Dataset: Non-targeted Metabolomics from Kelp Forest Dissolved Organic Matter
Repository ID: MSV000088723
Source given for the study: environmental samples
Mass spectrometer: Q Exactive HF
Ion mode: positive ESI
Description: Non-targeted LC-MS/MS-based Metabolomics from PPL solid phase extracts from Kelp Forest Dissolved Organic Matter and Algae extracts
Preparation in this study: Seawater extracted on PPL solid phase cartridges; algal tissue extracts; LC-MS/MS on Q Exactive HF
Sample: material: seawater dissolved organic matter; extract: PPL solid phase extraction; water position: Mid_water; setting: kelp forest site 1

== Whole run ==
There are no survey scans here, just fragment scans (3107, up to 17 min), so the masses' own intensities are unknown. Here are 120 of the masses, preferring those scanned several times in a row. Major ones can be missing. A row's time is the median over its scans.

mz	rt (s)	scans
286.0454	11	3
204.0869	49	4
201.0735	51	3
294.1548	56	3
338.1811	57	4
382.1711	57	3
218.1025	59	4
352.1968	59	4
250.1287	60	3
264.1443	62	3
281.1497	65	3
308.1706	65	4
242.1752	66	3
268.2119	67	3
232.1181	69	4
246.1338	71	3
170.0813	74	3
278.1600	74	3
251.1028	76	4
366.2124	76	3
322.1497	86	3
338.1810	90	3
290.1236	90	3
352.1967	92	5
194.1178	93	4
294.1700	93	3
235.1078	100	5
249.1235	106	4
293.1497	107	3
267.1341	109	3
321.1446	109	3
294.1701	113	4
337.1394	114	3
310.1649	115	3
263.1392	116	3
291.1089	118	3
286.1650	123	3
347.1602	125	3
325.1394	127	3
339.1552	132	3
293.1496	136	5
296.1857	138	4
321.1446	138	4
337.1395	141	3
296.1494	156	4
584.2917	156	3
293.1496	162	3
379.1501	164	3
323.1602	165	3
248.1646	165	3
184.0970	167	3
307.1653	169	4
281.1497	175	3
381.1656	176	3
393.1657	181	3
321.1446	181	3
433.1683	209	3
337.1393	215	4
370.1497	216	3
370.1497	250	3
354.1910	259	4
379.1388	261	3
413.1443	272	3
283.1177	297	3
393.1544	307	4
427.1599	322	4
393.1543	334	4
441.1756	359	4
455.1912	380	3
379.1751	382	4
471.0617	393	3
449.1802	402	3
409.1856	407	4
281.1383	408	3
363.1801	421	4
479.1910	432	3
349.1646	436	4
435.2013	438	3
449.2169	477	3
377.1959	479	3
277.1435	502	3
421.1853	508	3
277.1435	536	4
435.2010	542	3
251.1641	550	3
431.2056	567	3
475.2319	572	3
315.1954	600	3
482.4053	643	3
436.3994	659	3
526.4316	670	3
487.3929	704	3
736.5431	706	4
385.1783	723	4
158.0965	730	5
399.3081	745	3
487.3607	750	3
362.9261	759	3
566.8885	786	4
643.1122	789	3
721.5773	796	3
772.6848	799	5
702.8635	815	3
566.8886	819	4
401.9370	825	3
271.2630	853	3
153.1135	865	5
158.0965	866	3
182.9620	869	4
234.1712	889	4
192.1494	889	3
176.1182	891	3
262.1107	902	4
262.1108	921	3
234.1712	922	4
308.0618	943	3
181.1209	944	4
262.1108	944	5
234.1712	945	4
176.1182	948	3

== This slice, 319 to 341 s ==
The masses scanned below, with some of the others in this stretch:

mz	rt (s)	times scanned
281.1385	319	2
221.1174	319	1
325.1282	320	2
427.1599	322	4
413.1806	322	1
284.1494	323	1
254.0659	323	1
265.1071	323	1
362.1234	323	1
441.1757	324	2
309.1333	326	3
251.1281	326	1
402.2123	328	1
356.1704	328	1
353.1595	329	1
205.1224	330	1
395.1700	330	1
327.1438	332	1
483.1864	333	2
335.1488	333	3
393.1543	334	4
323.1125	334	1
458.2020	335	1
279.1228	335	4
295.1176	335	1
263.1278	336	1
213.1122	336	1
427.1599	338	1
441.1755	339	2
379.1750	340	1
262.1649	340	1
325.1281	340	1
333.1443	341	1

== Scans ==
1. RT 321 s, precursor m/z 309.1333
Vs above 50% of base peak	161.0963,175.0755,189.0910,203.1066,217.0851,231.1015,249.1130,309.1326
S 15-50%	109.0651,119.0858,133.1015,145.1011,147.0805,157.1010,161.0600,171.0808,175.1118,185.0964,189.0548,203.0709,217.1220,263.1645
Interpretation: The ion is C16H21O6+.
Peak assignments:
- 109.0651 C7H9O+
- 119.0858 C9H11+
- 133.1015 C10H13+
- 145.1011 C11H13+
- 147.0805 C10H11O+
- 157.1010 C12H13+
- 161.0600 C10H9O2+
- 161.0963 C11H13O+
- 171.0808 C12H11O+
- 175.0755 C11H11O2+
- 175.1118 C12H15O+
- 185.0964 C13H13O+
- 189.0548 C11H9O3+
- 189.0910 C12H13O2+
- 203.0709 C12H11O3+
- 203.1066 C13H15O2+
- 217.1220 C14H17O2+ (C2H4O4 lost)
- 231.1015 C14H15O3+ (C2H6O3 lost)
- 249.1130 C14H17O4+ (C2H4O2 lost)
- 309.1326 C16H21O6+ precursor

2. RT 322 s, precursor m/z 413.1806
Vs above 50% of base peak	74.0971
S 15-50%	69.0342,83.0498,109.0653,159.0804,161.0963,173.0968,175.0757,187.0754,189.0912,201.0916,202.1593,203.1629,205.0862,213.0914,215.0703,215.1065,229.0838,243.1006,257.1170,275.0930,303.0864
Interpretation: Best ion formula, uncertain: C20H29O9+.
Peak assignments:
- 69.0342 C4H5O+
- 83.0498 C5H7O+
- 109.0653 C7H9O+
- 159.0804 C11H11O+
- 161.0963 C11H13O+
- 173.0968 C12H13O+
- 175.0757 C11H11O2+
- 187.0754 C12H11O2+
- 189.0912 C12H13O2+
- 201.0916 C13H13O2+
- 205.0862 C12H13O3+
- 213.0914 C14H13O2+
- 215.0703 C13H11O3+
- 215.1065 C14H15O2+

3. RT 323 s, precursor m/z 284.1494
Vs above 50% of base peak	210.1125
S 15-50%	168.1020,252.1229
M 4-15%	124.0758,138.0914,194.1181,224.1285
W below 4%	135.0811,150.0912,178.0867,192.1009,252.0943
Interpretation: Ion C14H22NO5+, likely [M+H]+ of C14H21NO5; structure open.
Peak assignments:
- 124.0758 C7H10NO+
- 138.0914 C8H12NO+
- 168.1020 C9H14NO2+
- 194.1181 C11H16NO2+ (C3H6O3 lost)
- 210.1125 C11H16NO3+ (C3H6O2 lost)
- 224.1285 C12H18NO3+ (C2H4O2 lost)
- 252.1229 C13H18NO4+ (CH4O lost)

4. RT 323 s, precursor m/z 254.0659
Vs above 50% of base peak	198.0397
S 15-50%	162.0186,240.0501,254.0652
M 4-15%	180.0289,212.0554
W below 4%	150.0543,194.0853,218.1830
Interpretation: Ion C11H12NO6+, likely [M+H]+ of C11H11NO6; structure open. Class: Pyridines and derivatives.
Peak assignments:
- 180.0289 C8H6NO4+ (C3H6O2 lost)
- 198.0397 C8H8NO5+ (C3H4O lost)
- 212.0554 C9H10NO5+ (C2H2O lost)
- 240.0501 C10H10NO6+ (CH2 lost)
- 254.0652 C11H12NO6+ precursor
Structure candidates for C11H11NO6 [M+H]+, most likely first:
- 0.42 trimethyl pyridine-2,4,6-tricarboxylate, COC(=O)c1cc(C(=O)OC)nc(C(=O)OC)c1
- 0.04 2-[2,6-bis(methoxycarbonyl)-4-pyridinyl]acetic acid, COC(=O)c1cc(CC(=O)O)cc(C(=O)OC)n1
- 0.04 dimethyl 4-acetyloxypyridine-2,6-dicarboxylate, COC(=O)c1cc(OC(C)=O)cc(C(=O)OC)n1
- 0.50 something else

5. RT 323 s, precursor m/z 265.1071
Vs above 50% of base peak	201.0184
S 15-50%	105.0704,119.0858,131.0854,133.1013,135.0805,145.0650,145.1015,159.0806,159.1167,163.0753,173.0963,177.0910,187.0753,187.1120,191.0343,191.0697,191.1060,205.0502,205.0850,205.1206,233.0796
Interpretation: The ion is C14H17O5+.
Peak assignments:
- 105.0704 C8H9+
- 119.0858 C9H11+
- 131.0854 C10H11+
- 133.1013 C10H13+
- 135.0805 C9H11O+
- 145.0650 C10H9O+
- 145.1015 C11H13+
- 159.0806 C11H11O+
- 159.1167 C12H15+
- 163.0753 C10H11O2+
- 173.0963 C12H13O+ (C2H4O4 lost)
- 177.0910 C11H13O2+ (C3H4O3 lost)
- 187.0753 C12H11O2+ (C2H6O3 lost)
- 187.1120 C13H15O+ (CH2O4 lost)
- 191.0343 C10H7O4+ (C4H10O lost)
- 191.0697 C11H11O3+ (C3H6O2 lost)
- 191.1060 C12H15O2+ (C2H2O3 lost)
- 205.0502 C11H9O4+ (C3H8O lost)

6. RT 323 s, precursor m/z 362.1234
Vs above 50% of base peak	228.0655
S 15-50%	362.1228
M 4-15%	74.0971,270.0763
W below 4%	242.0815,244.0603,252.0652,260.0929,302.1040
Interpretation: Ion C18H20NO7+, likely [M+H]+ of C18H19NO7; structure open.
Peak assignments:
- 74.0971 C4H12N+
- 228.0655 C13H10NO3+
- 270.0763 C15H12NO4+ (C3H8O3 lost)
- 362.1228 C18H20NO7+ precursor

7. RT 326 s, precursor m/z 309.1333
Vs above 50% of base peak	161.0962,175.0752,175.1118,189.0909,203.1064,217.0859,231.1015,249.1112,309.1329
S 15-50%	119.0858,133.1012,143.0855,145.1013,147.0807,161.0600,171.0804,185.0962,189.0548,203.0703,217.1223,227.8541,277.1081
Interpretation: Ion C16H21O6+, likely [M+H]+ of C16H20O6; structure open.
Peak assignments:
- 119.0858 C9H11+
- 133.1012 C10H13+
- 143.0855 C11H11+
- 145.1013 C11H13+
- 147.0807 C10H11O+
- 161.0600 C10H9O2+
- 161.0962 C11H13O+
- 171.0804 C12H11O+
- 175.0752 C11H11O2+
- 175.1118 C12H15O+
- 185.0962 C13H13O+
- 189.0548 C11H9O3+
- 189.0909 C12H13O2+
- 203.0703 C12H11O3+
- 203.1064 C13H15O2+
- 217.0859 C13H13O3+ (C3H8O3 lost)
- 217.1223 C14H17O2+ (C2H4O4 lost)
- 231.1015 C14H15O3+ (C2H6O3 lost)
- 277.1081 C15H17O5+ (CH4O lost)
- 309.1329 C16H21O6+ precursor

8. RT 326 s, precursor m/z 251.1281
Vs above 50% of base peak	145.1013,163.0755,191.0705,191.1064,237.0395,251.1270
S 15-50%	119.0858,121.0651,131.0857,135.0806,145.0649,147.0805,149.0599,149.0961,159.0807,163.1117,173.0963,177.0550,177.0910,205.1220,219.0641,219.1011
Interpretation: Ion C14H19O4+, likely [M+H]+ of C14H18O4; structure open.
Peak assignments:
- 119.0858 C9H11+
- 121.0651 C8H9O+
- 131.0857 C10H11+
- 135.0806 C9H11O+
- 145.0649 C10H9O+
- 145.1013 C11H13+
- 147.0805 C10H11O+
- 149.0599 C9H9O2+
- 149.0961 C10H13O+
- 159.0807 C11H11O+ (C3H8O3 lost)
- 163.0755 C10H11O2+ (C4H8O2 lost)
- 163.1117 C11H15O+ (C3H4O3 lost)
- 173.0963 C12H13O+ (C2H6O3 lost)
- 177.0550 C10H9O3+ (C4H10O lost)
- 177.0910 C11H13O2+ (C3H6O2 lost)
- 191.0705 C11H11O3+ (C3H8O lost)
- 191.1064 C12H15O2+ (C2H4O2 lost)
- 205.1220 C13H17O2+ (CH2O2 lost)
- 219.1011 C13H15O3+ (CH4O lost)
- 251.1270 C14H19O4+ precursor

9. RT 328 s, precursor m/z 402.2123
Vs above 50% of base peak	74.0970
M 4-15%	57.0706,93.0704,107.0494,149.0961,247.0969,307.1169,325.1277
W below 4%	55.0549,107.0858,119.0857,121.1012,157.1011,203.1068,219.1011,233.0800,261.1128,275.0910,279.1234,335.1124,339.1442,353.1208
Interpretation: Best ion formula, uncertain: C19H32NO8+.
Peak assignments:
- 57.0706 C4H9+
- 93.0704 C7H9+
- 107.0494 C7H7O+
- 149.0961 C10H13O+
- 325.1277 C16H21O7+

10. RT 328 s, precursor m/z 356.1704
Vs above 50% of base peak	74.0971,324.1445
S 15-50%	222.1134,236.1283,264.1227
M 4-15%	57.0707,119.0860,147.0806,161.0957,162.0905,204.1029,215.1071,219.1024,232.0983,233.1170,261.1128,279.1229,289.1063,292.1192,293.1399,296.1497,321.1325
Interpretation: The ion is C17H26NO7+.
Peak assignments:
- 57.0707 C4H9+
- 119.0860 C9H11+
- 147.0806 C10H11O+
- 161.0957 C11H13O+
- 204.1029 C12H14NO2+
- 215.1071 C14H15O2+
- 219.1024 C13H15O3+
- 222.1134 C12H16NO3+
- 233.1170 C14H17O3+
- 236.1283 C13H18NO3+
- 261.1128 C15H17O4+
- 264.1227 C14H18NO4+ (C3H8O3 lost)
- 279.1229 C15H19O5+ (C2H7NO2 lost)
- 292.1192 C15H18NO5+
- 296.1497 C15H22NO5+ (C2H4O2 lost)
- 324.1445 C16H22NO6+ (CH4O lost)

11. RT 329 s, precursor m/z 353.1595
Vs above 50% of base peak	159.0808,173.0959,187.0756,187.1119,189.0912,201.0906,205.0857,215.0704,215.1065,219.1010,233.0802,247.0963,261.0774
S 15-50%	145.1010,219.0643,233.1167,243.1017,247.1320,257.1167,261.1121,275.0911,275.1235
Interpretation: The ion is C18H25O7+. Another ion of the same compound would help confirm this.
Peak assignments:
- 145.1010 C11H13+
- 159.0808 C11H11O+
- 173.0959 C12H13O+
- 187.0756 C12H11O2+
- 187.1119 C13H15O+
- 189.0912 C12H13O2+
- 201.0906 C13H13O2+
- 205.0857 C12H13O3+
- 215.1065 C14H15O2+
- 219.1010 C13H15O3+
- 233.1167 C14H17O3+
- 243.1017 C15H15O3+
- 247.0963 C14H15O4+
- 257.1167 C16H17O3+
- 261.1121 C15H17O4+ (C3H8O3 lost)
- 275.0911 C15H15O5+

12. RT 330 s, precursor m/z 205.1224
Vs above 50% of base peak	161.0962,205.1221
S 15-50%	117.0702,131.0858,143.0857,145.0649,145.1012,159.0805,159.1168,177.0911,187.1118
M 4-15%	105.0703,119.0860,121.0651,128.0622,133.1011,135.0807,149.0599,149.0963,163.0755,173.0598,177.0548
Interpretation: The ion is C13H17O2+.
Peak assignments:
- 105.0703 C8H9+
- 117.0702 C9H9+ (C4H8O2 lost)
- 119.0860 C9H11+ (C4H6O2 lost)
- 121.0651 C8H9O+ (C5H8O lost)
- 131.0858 C10H11+ (C3H6O2 lost)
- 133.1011 C10H13+ (C3H4O2 lost)
- 135.0807 C9H11O+ (C4H6O lost)
- 143.0857 C11H11+ (C2H6O2 lost)
- 145.0649 C10H9O+ (C3H8O lost)
- 145.1012 C11H13+ (C2H4O2 lost)
- 149.0599 C9H9O2+ (C4H8 lost)
- 149.0963 C10H13O+ (C3H4O lost)
- 159.0805 C11H11O+ (C2H6O lost)
- 159.1168 C12H15+ (CH2O2 lost)
- 161.0962 C11H13O+ (C2H4O lost)
- 163.0755 C10H11O2+ (C3H6 lost)
- 177.0911 C11H13O2+ (C2H4 lost)
- 187.1118 C13H15O+ (H2O lost)
- 205.1221 C13H17O2+ precursor

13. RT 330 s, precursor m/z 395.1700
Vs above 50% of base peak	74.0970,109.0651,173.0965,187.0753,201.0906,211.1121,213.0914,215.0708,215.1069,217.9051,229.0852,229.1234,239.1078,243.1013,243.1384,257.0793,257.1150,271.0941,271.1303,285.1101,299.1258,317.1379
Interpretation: Ion C20H27O8+, likely [M+H]+ of C20H26O8; structure open.
Peak assignments:
- 109.0651 C7H9O+
- 173.0965 C12H13O+
- 187.0753 C12H11O2+
- 201.0906 C13H13O2+
- 211.1121 C15H15O+
- 213.0914 C14H13O2+
- 215.0708 C13H11O3+
- 215.1069 C14H15O2+
- 229.1234 C15H17O2+
- 243.1013 C15H15O3+
- 243.1384 C16H19O2+
- 317.1379 C18H21O5+ (C2H6O3 lost)

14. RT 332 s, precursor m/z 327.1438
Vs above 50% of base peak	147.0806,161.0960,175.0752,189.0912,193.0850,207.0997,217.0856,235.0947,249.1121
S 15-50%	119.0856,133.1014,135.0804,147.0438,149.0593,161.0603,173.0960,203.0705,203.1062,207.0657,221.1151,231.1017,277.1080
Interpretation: Ion C16H23O7+, likely [M+H]+ of C16H22O7; structure open.
Peak assignments:
- 119.0856 C9H11+
- 133.1014 C10H13+
- 135.0804 C9H11O+
- 147.0438 C9H7O2+
- 147.0806 C10H11O+
- 149.0593 C9H9O2+
- 161.0603 C10H9O2+
- 161.0960 C11H13O+
- 173.0960 C12H13O+
- 175.0752 C11H11O2+
- 189.0912 C12H13O2+
- 203.1062 C13H15O2+
- 207.0657 C11H11O4+
- 217.0856 C13H13O3+
- 231.1017 C14H15O3+
- 249.1121 C14H17O4+ (C2H6O3 lost)
- 277.1080 C15H17O5+

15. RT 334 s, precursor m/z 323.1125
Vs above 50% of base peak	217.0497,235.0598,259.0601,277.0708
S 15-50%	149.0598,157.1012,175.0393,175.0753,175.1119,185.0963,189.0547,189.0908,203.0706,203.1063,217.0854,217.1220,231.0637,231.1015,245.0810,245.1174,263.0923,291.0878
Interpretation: Ion C16H19O7+, likely [M+H]+ of C16H18O7; structure open.
Peak assignments:
- 149.0598 C9H9O2+
- 157.1012 C12H13+
- 175.0393 C10H7O3+
- 175.0753 C11H11O2+
- 175.1119 C12H15O+
- 185.0963 C13H13O+
- 189.0547 C11H9O3+
- 189.0908 C12H13O2+
- 203.0706 C12H11O3+
- 203.1063 C13H15O2+
- 217.0497 C12H9O4+
- 217.0854 C13H13O3+
- 217.1220 C14H17O2+
- 231.1015 C14H15O3+ (C2H4O4 lost)
- 235.0598 C12H11O5+ (C4H8O2 lost)
- 245.0810 C14H13O4+ (C2H6O3 lost)
- 245.1174 C15H17O3+ (CH2O4 lost)
- 259.0601 C14H11O5+
- 263.0923 C14H15O5+ (C2H4O2 lost)
- 277.0708 C14H13O6+ (C2H6O lost)

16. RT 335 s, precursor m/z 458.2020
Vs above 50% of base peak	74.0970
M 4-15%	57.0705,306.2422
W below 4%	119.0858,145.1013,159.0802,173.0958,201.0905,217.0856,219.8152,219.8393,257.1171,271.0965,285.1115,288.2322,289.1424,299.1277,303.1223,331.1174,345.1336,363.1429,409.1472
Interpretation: Best ion formula, uncertain: C21H32NO10+.
Peak assignments:
- 57.0705 C4H9+

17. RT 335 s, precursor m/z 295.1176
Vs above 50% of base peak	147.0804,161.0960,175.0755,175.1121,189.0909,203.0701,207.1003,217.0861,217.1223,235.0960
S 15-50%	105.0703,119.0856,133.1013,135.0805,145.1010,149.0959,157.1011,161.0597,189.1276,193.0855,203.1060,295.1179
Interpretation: Ion C15H19O6+, likely [M+H]+ of C15H18O6; structure open.
Peak assignments:
- 105.0703 C8H9+
- 119.0856 C9H11+
- 133.1013 C10H13+
- 135.0805 C9H11O+
- 145.1010 C11H13+
- 147.0804 C10H11O+
- 149.0959 C10H13O+
- 157.1011 C12H13+
- 161.0597 C10H9O2+
- 161.0960 C11H13O+
- 175.0755 C11H11O2+
- 175.1121 C12H15O+
- 189.0909 C12H13O2+
- 189.1276 C13H17O+
- 193.0855 C11H13O3+
- 203.0701 C12H11O3+ (C3H8O3 lost)
- 203.1060 C13H15O2+ (C2H4O4 lost)
- 217.0861 C13H13O3+ (C2H6O3 lost)
- 217.1223 C14H17O2+ (CH2O4 lost)
- 235.0960 C13H15O4+ (C2H4O2 lost)
- 295.1179 C15H19O6+ precursor

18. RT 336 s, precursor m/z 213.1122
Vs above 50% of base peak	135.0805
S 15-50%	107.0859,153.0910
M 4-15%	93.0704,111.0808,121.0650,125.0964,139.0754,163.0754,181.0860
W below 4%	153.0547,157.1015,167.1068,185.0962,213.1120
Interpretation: The ion is C11H17O4+.
Peak assignments:
- 93.0704 C7H9+
- 107.0859 C8H11+
- 111.0808 C7H11O+
- 121.0650 C8H9O+ (C3H8O3 lost)
- 125.0964 C8H13O+ (C3H4O3 lost)
- 135.0805 C9H11O+ (C2H6O3 lost)
- 139.0754 C8H11O2+ (C3H6O2 lost)
- 153.0910 C9H13O2+ (C2H4O2 lost)
- 163.0754 C10H11O2+
- 181.0860 C10H13O3+ (CH4O lost)
- 213.1120 C11H17O4+ precursor

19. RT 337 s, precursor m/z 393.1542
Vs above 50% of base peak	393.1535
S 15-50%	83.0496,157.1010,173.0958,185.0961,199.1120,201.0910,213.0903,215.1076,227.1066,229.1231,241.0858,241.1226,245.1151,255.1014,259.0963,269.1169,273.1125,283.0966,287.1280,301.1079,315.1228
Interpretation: Ion C20H25O8+, likely [M+H]+ of C20H24O8; structure open.
Peak assignments:
- 83.0496 C5H7O+
- 157.1010 C12H13+
- 173.0958 C12H13O+
- 185.0961 C13H13O+
- 199.1120 C14H15O+
- 201.0910 C13H13O2+
- 215.1076 C14H15O2+
- 227.1066 C15H15O2+
- 229.1231 C15H17O2+
- 241.0858 C15H13O3+
- 241.1226 C16H17O2+
- 255.1014 C16H15O3+
- 259.0963 C15H15O4+
- 269.1169 C17H17O3+
- 273.1125 C16H17O4+
- 283.0966 C17H15O4+
- 287.1280 C17H19O4+
- 301.1079 C17H17O5+ (C3H8O3 lost)
- 315.1228 C18H19O5+ (C2H6O3 lost)
- 393.1535 C20H25O8+ precursor

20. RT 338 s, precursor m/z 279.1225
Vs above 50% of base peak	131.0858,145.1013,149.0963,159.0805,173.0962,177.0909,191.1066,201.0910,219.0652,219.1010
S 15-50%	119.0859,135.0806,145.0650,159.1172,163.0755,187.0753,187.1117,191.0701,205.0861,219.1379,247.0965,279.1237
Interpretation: The ion is C15H19O5+.
Peak assignments:
- 119.0859 C9H11+
- 131.0858 C10H11+
- 135.0806 C9H11O+
- 145.0650 C10H9O+
- 145.1013 C11H13+
- 149.0963 C10H13O+
- 159.0805 C11H11O+
- 159.1172 C12H15+
- 163.0755 C10H11O2+
- 173.0962 C12H13O+
- 177.0909 C11H13O2+
- 187.0753 C12H11O2+ (C3H8O3 lost)
- 187.1117 C13H15O+ (C2H4O4 lost)
- 191.0701 C11H11O3+ (C4H8O2 lost)
- 191.1066 C12H15O2+ (C3H4O3 lost)
- 201.0910 C13H13O2+ (C2H6O3 lost)
- 205.0861 C12H13O3+ (C3H6O2 lost)
- 219.0652 C12H11O4+ (C3H8O lost)
- 219.1010 C13H15O3+ (C2H4O2 lost)
- 247.0965 C14H15O4+ (CH4O lost)
- 279.1237 C15H19O5+ precursor

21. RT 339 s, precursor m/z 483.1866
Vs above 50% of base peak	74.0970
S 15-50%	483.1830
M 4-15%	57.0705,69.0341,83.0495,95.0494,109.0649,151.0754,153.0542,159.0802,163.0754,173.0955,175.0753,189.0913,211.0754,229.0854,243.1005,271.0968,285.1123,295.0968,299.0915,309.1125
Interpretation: Losses from the precursor: C12H20O10 to 159.0802. Fragments with one fitting formula: 159.0802 C11H11O+, 109.0649 C7H9O+, 95.0494 C6H7O+, 83.0495 C5H7O+, 74.0970 C4H12N+, 69.0341 C4H5O+, 57.0705 C4H9+.

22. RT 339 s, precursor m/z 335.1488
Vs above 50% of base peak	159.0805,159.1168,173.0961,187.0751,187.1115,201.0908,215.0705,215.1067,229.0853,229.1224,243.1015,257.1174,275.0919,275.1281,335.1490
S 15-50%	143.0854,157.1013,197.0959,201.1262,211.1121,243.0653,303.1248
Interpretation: The ion is C18H23O6+.
Peak assignments:
- 143.0854 C11H11+
- 157.1013 C12H13+
- 159.0805 C11H11O+
- 159.1168 C12H15+
- 173.0961 C12H13O+
- 187.0751 C12H11O2+
- 187.1115 C13H15O+
- 197.0959 C14H13O+
- 201.0908 C13H13O2+
- 211.1121 C15H15O+
- 215.0705 C13H11O3+
- 215.1067 C14H15O2+
- 229.0853 C14H13O3+
- 229.1224 C15H17O2+
- 243.1015 C15H15O3+ (C3H8O3 lost)
- 257.1174 C16H17O3+ (C2H6O3 lost)
- 275.0919 C15H15O5+ (C3H8O lost)
- 275.1281 C16H19O4+ (C2H4O2 lost)
- 335.1490 C18H23O6+ precursor

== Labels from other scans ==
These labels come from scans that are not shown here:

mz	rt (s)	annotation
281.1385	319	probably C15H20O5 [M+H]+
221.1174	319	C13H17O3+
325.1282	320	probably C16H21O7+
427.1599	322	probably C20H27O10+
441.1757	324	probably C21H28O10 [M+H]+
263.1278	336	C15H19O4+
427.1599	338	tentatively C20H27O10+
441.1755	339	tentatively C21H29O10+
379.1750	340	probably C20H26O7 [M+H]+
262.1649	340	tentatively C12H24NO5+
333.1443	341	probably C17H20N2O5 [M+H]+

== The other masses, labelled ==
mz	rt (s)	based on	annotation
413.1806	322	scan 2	tentatively C20H29O9+
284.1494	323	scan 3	probably C14H21NO5 [M+H]+
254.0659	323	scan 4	probably C11H11NO6 [M+H]+
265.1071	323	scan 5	C14H17O5+
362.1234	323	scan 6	probably C18H19NO7 [M+H]+
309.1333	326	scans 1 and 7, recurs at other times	probably C16H20O6 [M+H]+ (perhaps background, or a peak's tail)
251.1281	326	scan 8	probably C14H18O4 [M+H]+
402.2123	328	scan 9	tentatively C19H32NO8+
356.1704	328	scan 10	C17H26NO7+
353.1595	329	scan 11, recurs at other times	probably C18H25O7+ (perhaps background, or a peak's tail)
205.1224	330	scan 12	C13H17O2+
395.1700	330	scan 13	probably C20H26O8 [M+H]+
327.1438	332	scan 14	probably C16H22O7 [M+H]+
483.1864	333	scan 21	unlabelled
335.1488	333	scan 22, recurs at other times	C18H23O6+ (perhaps background, or a peak's tail)
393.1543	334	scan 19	probably C20H24O8 [M+H]+
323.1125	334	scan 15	probably C16H18O7 [M+H]+
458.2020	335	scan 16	tentatively C21H32NO10+
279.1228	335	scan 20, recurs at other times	C15H19O5+ (perhaps background, or a peak's tail)
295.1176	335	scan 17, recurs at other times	probably C15H18O6 [M+H]+ (perhaps background, or a peak's tail)
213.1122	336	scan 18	C11H17O4+
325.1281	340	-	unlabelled